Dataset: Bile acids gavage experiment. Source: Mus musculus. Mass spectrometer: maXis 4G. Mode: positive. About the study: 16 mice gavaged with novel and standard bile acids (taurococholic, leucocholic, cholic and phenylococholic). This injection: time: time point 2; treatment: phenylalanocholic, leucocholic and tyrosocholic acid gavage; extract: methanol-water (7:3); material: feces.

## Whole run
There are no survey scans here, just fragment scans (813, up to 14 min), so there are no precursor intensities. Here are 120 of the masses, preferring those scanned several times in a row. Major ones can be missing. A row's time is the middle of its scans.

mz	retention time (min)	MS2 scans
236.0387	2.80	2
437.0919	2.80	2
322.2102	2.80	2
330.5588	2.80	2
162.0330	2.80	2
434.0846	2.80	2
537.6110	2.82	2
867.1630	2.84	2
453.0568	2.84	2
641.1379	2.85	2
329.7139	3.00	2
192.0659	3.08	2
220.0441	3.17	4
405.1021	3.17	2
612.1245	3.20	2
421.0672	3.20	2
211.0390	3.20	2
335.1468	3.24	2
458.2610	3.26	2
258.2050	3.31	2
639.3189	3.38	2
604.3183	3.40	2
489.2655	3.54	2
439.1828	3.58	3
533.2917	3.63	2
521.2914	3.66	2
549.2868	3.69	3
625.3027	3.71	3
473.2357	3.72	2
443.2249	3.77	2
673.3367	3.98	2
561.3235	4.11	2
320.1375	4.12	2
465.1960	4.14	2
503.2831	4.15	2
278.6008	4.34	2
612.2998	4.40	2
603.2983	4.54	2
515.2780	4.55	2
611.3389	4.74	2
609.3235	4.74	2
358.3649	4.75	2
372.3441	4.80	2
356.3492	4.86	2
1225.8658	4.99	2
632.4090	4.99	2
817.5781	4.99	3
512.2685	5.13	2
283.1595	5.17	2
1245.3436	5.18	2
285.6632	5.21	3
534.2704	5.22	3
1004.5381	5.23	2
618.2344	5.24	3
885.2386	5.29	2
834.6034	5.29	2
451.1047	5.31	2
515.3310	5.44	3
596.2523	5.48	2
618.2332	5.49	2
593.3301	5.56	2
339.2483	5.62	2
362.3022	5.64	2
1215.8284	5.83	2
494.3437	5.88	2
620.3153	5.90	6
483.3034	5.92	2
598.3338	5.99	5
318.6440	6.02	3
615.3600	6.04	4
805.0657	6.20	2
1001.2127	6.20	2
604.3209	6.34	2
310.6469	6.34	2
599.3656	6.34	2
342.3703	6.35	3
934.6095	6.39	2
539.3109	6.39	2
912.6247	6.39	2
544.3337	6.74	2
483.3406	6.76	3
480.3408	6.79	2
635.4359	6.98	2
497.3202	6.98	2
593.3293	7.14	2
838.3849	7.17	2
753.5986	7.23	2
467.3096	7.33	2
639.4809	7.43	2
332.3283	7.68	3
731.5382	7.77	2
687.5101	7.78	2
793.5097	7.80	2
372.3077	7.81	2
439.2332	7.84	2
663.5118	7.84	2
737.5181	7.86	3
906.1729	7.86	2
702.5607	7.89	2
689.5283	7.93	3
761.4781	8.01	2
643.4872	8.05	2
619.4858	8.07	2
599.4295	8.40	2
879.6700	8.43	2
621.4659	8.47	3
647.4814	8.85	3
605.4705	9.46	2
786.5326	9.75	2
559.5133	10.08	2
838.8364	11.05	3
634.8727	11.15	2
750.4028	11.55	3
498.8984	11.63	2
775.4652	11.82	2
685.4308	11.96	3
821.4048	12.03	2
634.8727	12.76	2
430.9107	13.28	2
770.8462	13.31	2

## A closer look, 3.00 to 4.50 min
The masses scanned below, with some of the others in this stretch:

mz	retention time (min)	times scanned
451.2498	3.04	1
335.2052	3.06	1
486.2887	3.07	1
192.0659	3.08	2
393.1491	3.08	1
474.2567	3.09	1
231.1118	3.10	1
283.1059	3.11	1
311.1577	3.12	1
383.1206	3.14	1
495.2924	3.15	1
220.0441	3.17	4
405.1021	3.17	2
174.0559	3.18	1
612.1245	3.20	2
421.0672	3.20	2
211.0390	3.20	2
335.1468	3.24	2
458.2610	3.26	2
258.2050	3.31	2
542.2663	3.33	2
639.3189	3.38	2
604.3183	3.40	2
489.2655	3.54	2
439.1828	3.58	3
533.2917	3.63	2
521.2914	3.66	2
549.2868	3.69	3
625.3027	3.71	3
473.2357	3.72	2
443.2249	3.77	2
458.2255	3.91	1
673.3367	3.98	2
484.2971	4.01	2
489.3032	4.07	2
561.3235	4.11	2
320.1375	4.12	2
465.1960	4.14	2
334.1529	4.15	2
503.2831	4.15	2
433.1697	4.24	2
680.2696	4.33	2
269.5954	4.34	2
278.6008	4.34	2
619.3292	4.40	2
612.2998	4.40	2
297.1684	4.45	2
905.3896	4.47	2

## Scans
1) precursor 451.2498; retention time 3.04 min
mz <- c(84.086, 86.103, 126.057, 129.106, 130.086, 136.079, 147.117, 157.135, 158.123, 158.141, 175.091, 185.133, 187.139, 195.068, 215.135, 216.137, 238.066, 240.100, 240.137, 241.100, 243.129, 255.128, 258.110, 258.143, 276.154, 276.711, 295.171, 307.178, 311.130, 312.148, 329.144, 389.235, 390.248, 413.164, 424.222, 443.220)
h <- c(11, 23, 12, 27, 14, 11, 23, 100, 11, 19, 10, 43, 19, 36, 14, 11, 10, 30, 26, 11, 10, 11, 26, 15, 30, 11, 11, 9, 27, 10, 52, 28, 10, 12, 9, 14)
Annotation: Fragments with one fitting formula: 157.135 C8H17N2O+, 147.117 C11H15+. Formula: undetermined. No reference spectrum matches.

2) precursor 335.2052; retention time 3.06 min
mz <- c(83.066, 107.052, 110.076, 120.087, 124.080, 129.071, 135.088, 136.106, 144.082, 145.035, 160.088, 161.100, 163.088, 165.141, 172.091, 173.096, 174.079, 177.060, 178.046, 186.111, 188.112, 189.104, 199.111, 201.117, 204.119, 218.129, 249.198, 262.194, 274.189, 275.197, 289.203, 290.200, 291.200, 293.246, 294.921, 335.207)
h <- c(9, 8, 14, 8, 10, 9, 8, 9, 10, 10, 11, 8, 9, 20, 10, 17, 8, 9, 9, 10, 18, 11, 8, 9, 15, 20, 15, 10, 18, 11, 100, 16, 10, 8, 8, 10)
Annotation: Losses from the precursor: CH2O2 to 289.203. Fragments with one fitting formula: 129.071 C10H9+. Tentative formulas, best first: C17H27N4O3+, score 0.28. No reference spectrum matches.

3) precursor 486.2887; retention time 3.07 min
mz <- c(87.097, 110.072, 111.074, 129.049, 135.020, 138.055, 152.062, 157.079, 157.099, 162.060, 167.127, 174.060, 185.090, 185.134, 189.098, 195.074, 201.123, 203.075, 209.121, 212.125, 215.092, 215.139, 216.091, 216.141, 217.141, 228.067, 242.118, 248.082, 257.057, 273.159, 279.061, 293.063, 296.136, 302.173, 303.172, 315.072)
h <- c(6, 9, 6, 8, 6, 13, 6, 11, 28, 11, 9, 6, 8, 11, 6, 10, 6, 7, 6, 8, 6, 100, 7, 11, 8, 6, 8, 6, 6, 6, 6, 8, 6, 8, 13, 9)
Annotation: Ion C22H40N5O7+, likely [M+H]+ of C22H39N5O7; structure open. Class: Polypeptides. This scan alone may not settle the call.

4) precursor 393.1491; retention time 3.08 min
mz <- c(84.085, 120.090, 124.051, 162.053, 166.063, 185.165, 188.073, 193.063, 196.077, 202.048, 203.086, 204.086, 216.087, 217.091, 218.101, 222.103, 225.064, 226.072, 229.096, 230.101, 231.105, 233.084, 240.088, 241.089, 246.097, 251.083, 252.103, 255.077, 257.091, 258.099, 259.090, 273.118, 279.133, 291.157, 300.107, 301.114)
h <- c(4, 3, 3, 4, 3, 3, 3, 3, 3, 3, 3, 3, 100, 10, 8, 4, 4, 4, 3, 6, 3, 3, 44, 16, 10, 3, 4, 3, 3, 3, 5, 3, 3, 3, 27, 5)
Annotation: Assigned ions: 301.114 C11H17N4O6+, 246.097 C10H16NO6+. Ion C16H21N6O6+, likely [M+H]+ of C16H20N6O6; structure open.
Ranked candidates for C16H20N6O6 [M+H]+: COC(=O)NC(C(=O)OC)C(O)Cc1c(C)nc2n(C)c3nc[nH]c3c(=O)n12 (0.54); other (0.46)

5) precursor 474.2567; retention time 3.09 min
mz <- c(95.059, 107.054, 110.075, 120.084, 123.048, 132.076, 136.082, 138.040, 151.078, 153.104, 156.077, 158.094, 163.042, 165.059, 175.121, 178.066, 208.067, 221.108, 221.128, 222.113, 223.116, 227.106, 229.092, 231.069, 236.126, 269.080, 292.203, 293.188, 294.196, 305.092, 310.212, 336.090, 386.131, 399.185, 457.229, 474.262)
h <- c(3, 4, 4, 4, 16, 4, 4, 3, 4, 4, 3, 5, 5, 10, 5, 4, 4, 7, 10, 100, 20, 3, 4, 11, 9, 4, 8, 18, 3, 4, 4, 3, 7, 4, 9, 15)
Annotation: Assigned product ions: 293.188 C16H25N2O3+, 292.203 C16H26N3O2+, 222.113 C12H16NO3+, 221.128 C12H17N2O2+, 221.108 C15H13N2+, 132.076 C4H10N3O2+. Ion C25H36N3O6+, likely [M+H]+ of C25H35N3O6; structure open. Class: Phenols.
Ranked candidates for C25H35N3O6 [M+H]+: Di-dihydrocaffeoyl spermidine, O=C(CCc1ccc(O)c(O)c1)NCCCCNCCCNC(=O)CCc1ccc(O)c(O)c1 (0.25); NCCCCN(CCCNC(=O)CCc1ccc(O)c(O)c1)C(=O)CCc1ccc(O)c(O)c1 (0.20); NCCCN(CCCCNC(=O)CCc1ccc(O)c(O)c1)C(=O)CCc1ccc(O)c(O)c1 (0.17); other (0.38)

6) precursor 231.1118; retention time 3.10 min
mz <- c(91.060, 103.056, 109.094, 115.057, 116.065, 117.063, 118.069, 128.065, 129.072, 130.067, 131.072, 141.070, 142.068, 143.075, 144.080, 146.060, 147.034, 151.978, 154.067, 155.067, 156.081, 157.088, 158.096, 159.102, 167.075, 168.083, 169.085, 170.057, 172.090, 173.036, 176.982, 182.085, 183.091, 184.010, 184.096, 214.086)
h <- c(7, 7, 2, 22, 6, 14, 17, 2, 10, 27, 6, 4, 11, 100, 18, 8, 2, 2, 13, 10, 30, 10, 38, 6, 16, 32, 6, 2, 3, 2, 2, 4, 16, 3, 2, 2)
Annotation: Losses from the precursor: C2H5NO2 to 156.081. The ion is C13H15N2O2+. This scan alone may not settle the call. Some main peaks are unassigned, so the spectrum may be mixed.

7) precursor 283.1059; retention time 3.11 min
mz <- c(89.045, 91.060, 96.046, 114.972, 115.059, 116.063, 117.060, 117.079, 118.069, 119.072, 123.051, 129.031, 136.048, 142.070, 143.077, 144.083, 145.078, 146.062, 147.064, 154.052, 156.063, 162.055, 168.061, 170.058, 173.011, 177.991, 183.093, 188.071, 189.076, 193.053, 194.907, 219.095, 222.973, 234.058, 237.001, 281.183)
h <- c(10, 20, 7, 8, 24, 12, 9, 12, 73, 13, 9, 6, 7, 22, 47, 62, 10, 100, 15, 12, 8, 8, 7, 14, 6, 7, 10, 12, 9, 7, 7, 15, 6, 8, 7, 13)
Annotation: Fragments: 188.071 C11H10NO2+, 183.093 C12H11N2+, 162.055 C9H8NO2+, 146.062 C9H8NO+. Ion C16H15N2O3+, likely [M+H]+ of C16H14N2O3; structure open. Some main peaks are unassigned, so the spectrum may be mixed.

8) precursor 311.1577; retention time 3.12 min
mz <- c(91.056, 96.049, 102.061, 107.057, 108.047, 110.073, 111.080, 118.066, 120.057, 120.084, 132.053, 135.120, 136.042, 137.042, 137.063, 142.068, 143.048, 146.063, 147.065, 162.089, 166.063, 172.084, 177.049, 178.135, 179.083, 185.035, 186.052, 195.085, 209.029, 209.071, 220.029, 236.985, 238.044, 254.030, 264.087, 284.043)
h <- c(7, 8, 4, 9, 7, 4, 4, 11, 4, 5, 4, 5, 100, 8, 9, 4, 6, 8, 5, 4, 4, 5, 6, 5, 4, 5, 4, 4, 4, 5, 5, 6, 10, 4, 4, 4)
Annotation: Fragments with one fitting formula: 118.066 C8H8N+, 91.056 C7H7+. Formula: undetermined. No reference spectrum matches.

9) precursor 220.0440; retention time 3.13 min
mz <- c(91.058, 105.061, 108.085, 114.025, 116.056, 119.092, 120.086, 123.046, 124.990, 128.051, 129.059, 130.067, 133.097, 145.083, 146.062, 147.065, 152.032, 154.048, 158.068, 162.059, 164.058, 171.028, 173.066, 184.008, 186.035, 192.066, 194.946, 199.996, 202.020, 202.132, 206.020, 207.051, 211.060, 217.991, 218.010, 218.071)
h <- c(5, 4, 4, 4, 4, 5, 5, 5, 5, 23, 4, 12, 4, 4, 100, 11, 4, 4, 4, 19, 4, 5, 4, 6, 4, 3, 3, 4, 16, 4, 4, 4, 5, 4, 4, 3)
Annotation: Tentative formulas, best first: C8H11FNO3S+, score 0.97. The first would be C8H10FNO3S as [M+H]+. Assuming C8H11FNO3S+: assigned product ions: 146.062 C6H9FNO2+, 130.067 C6H9FNO+, 128.051 C6H7FNO+. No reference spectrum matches.

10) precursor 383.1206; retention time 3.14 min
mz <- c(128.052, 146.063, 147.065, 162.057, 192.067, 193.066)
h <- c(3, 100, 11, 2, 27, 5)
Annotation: The ion is C20H19N2O6+. Another ion of the same compound would help confirm this. Some main peaks are unassigned, so the spectrum may be mixed.

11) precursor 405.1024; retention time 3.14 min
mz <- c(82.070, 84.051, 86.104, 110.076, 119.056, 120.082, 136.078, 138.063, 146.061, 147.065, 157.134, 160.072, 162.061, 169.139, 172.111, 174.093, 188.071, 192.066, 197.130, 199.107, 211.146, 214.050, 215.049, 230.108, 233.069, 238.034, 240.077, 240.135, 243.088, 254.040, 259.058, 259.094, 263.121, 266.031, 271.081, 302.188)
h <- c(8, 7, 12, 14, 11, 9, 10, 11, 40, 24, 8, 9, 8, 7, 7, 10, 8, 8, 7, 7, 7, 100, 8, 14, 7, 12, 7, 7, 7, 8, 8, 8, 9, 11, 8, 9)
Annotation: [2M+Na]+ of C10H9NO3; best candidate, uncertain: (2-oxo-2,3-dihydro-1H-indol-3-yl)acetic acid, O=C(O)CC1C(O)=Nc2ccccc21. Another ion of the same compound would help confirm this.

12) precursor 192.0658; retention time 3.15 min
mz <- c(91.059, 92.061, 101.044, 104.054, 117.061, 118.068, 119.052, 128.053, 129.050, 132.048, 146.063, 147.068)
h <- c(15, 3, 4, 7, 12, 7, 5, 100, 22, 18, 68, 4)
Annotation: Losses from the precursor: CH2O2 to 146.063. Peaks explained: 146.063 C6H12NOS+, 132.048 C5H10NOS+, 128.053 C6H10NS+, 118.068 C5H12NS+. [M+H]+ of C7H13NO3S; best candidate, uncertain: N-acetyl-dl-methionine, CSCCC(NC(C)=O)C(=O)O. Class: Carboxylic acids and derivatives.
Ranked candidates for C7H13NO3S [M+H]+: N-acetyl-dl-methionine, CSCCC(NC(C)=O)C(=O)O (0.51); CC(=O)CNC(CCS)C(=O)O (0.05); other (0.44)

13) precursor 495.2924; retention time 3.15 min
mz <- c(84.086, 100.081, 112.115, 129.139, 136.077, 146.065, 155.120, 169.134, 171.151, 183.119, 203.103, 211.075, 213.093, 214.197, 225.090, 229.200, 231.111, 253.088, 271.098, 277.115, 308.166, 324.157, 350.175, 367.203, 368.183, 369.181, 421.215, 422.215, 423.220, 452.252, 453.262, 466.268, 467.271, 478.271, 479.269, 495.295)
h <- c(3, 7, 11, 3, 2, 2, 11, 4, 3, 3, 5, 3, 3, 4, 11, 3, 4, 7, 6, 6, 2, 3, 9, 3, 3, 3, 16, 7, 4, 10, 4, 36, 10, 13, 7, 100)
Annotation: Losses from the precursor: NH3 to 478.271. Ion C28H39N4O4+, likely [M+H]+ of C28H38N4O4; structure open. Class: Macrolactams.
Ranked candidates for C28H38N4O4 [M+H]+: O=C1CC2NCCCNCCCCN(CCCN1)C(=O)CCc1ccc(O)c(c1)Oc1ccc2cc1 (in silico) (0.17); other (0.83)

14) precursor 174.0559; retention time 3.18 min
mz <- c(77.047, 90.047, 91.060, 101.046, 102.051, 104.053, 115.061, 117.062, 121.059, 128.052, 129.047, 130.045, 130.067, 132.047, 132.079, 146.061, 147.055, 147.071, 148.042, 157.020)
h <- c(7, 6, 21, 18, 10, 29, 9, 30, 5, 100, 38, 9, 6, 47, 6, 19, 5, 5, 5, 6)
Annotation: Losses from the precursor: CO to 146.061, C2H2O to 132.047, CH2O2 to 128.052. Formula: undetermined. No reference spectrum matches.

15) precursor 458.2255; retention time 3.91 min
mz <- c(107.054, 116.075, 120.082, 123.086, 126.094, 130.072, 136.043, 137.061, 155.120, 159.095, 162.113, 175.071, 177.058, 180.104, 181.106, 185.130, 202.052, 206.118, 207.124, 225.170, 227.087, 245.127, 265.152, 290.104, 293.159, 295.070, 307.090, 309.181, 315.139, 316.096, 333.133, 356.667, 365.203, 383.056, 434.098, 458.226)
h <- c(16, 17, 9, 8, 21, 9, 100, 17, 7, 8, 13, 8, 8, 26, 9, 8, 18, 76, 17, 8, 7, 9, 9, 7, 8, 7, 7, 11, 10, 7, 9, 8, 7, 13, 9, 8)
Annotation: Fragments with one fitting formula: 162.113 C7H16NO3+, 120.082 C8H10N+. Formula: undetermined. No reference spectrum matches.

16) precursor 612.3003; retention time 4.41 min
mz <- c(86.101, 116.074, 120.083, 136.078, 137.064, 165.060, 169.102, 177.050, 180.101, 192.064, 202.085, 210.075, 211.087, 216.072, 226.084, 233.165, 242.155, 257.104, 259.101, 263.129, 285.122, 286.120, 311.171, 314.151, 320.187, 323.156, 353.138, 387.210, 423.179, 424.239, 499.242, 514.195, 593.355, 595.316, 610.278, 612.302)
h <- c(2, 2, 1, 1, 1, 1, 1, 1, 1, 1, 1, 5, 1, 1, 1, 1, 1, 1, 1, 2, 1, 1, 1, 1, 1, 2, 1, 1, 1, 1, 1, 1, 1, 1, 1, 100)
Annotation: Fragments with one fitting formula: 169.102 C13H13+. Formula: undetermined. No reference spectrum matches.

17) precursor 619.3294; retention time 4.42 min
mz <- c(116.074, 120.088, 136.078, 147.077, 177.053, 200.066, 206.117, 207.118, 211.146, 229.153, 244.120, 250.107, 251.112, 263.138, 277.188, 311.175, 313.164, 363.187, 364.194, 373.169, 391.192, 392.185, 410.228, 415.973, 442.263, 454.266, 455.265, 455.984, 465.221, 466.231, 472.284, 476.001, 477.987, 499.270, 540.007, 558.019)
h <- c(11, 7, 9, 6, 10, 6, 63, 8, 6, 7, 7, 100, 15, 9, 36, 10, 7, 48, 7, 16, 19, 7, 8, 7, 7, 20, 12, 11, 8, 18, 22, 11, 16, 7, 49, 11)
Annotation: Fragments: 363.187 C14H27N4O7+, 277.188 C11H25N4O4+, 250.107 C13H16NO4+, 206.117 C12H16NO2+. Ion formula probably C31H47N4O9+.

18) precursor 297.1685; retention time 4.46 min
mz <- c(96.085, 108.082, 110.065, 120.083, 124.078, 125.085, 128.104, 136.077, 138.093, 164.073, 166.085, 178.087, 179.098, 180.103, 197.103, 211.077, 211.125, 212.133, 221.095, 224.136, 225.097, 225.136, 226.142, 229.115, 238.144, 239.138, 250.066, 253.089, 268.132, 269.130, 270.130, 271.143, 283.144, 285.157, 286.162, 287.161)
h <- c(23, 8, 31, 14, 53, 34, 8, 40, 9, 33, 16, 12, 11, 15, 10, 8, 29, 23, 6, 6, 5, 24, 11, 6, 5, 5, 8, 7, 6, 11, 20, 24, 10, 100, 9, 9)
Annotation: Fragments with one fitting formula: 138.093 C8H12NO+, 136.077 C8H10NO+. Formula: undetermined. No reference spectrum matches.

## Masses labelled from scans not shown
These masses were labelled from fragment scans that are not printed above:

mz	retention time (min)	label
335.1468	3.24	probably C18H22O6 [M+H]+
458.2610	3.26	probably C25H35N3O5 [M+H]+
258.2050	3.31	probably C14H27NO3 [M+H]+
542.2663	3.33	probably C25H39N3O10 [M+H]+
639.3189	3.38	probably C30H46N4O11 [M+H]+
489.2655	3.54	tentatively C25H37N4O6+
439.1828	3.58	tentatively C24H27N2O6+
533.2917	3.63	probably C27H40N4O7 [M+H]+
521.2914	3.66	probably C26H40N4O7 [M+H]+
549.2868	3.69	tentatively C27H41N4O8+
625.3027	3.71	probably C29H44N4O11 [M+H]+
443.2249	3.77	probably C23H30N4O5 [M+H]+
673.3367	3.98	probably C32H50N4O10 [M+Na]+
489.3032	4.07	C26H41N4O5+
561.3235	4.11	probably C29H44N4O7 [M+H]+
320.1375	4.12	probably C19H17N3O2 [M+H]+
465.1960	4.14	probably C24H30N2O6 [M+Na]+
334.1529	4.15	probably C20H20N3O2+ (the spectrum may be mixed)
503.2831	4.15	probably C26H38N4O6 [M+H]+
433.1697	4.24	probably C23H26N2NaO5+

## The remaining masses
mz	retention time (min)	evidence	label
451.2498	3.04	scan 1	unlabelled
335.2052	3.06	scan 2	unlabelled
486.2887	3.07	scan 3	probably C22H39N5O7 [M+H]+
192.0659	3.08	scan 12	tentatively N-acetyl-dl-methionine, C7H13NO3S [M+H]+
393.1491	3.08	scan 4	probably C16H20N6O6 [M+H]+
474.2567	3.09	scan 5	probably C25H35N3O6 [M+H]+
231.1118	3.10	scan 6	probably C13H15N2O2+ (the spectrum may be mixed)
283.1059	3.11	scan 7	probably C16H14N2O3 [M+H]+ (the spectrum may be mixed)
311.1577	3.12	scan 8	unlabelled
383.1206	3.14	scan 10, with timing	probably [2M+H]+ of the molecule that gives 405.1021 (tentatively (2-oxo-2,3-dihydro-1H-indol-3-yl)acetic acid)
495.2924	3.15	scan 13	probably C28H38N4O4 [M+H]+
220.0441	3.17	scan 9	unlabelled
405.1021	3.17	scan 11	tentatively (2-oxo-2,3-dihydro-1H-indol-3-yl)acetic acid, C10H9NO3 [2M+Na]+
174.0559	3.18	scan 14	unlabelled
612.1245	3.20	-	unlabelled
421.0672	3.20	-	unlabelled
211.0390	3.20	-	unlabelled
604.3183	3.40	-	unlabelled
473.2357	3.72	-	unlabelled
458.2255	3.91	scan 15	unlabelled
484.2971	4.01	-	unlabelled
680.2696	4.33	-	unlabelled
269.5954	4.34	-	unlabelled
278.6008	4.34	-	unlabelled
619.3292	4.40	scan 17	tentatively C31H47N4O9+
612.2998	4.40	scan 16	unlabelled
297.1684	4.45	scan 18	unlabelled
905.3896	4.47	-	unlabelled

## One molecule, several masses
- At 3.17 min, 2 masses probably come from one molecule, tentatively (2-oxo-2,3-dihydro-1H-indol-3-yl)acetic acid (C10H9NO3): 405.1021 [2M+Na]+ and 383.1206 [2M+H]+.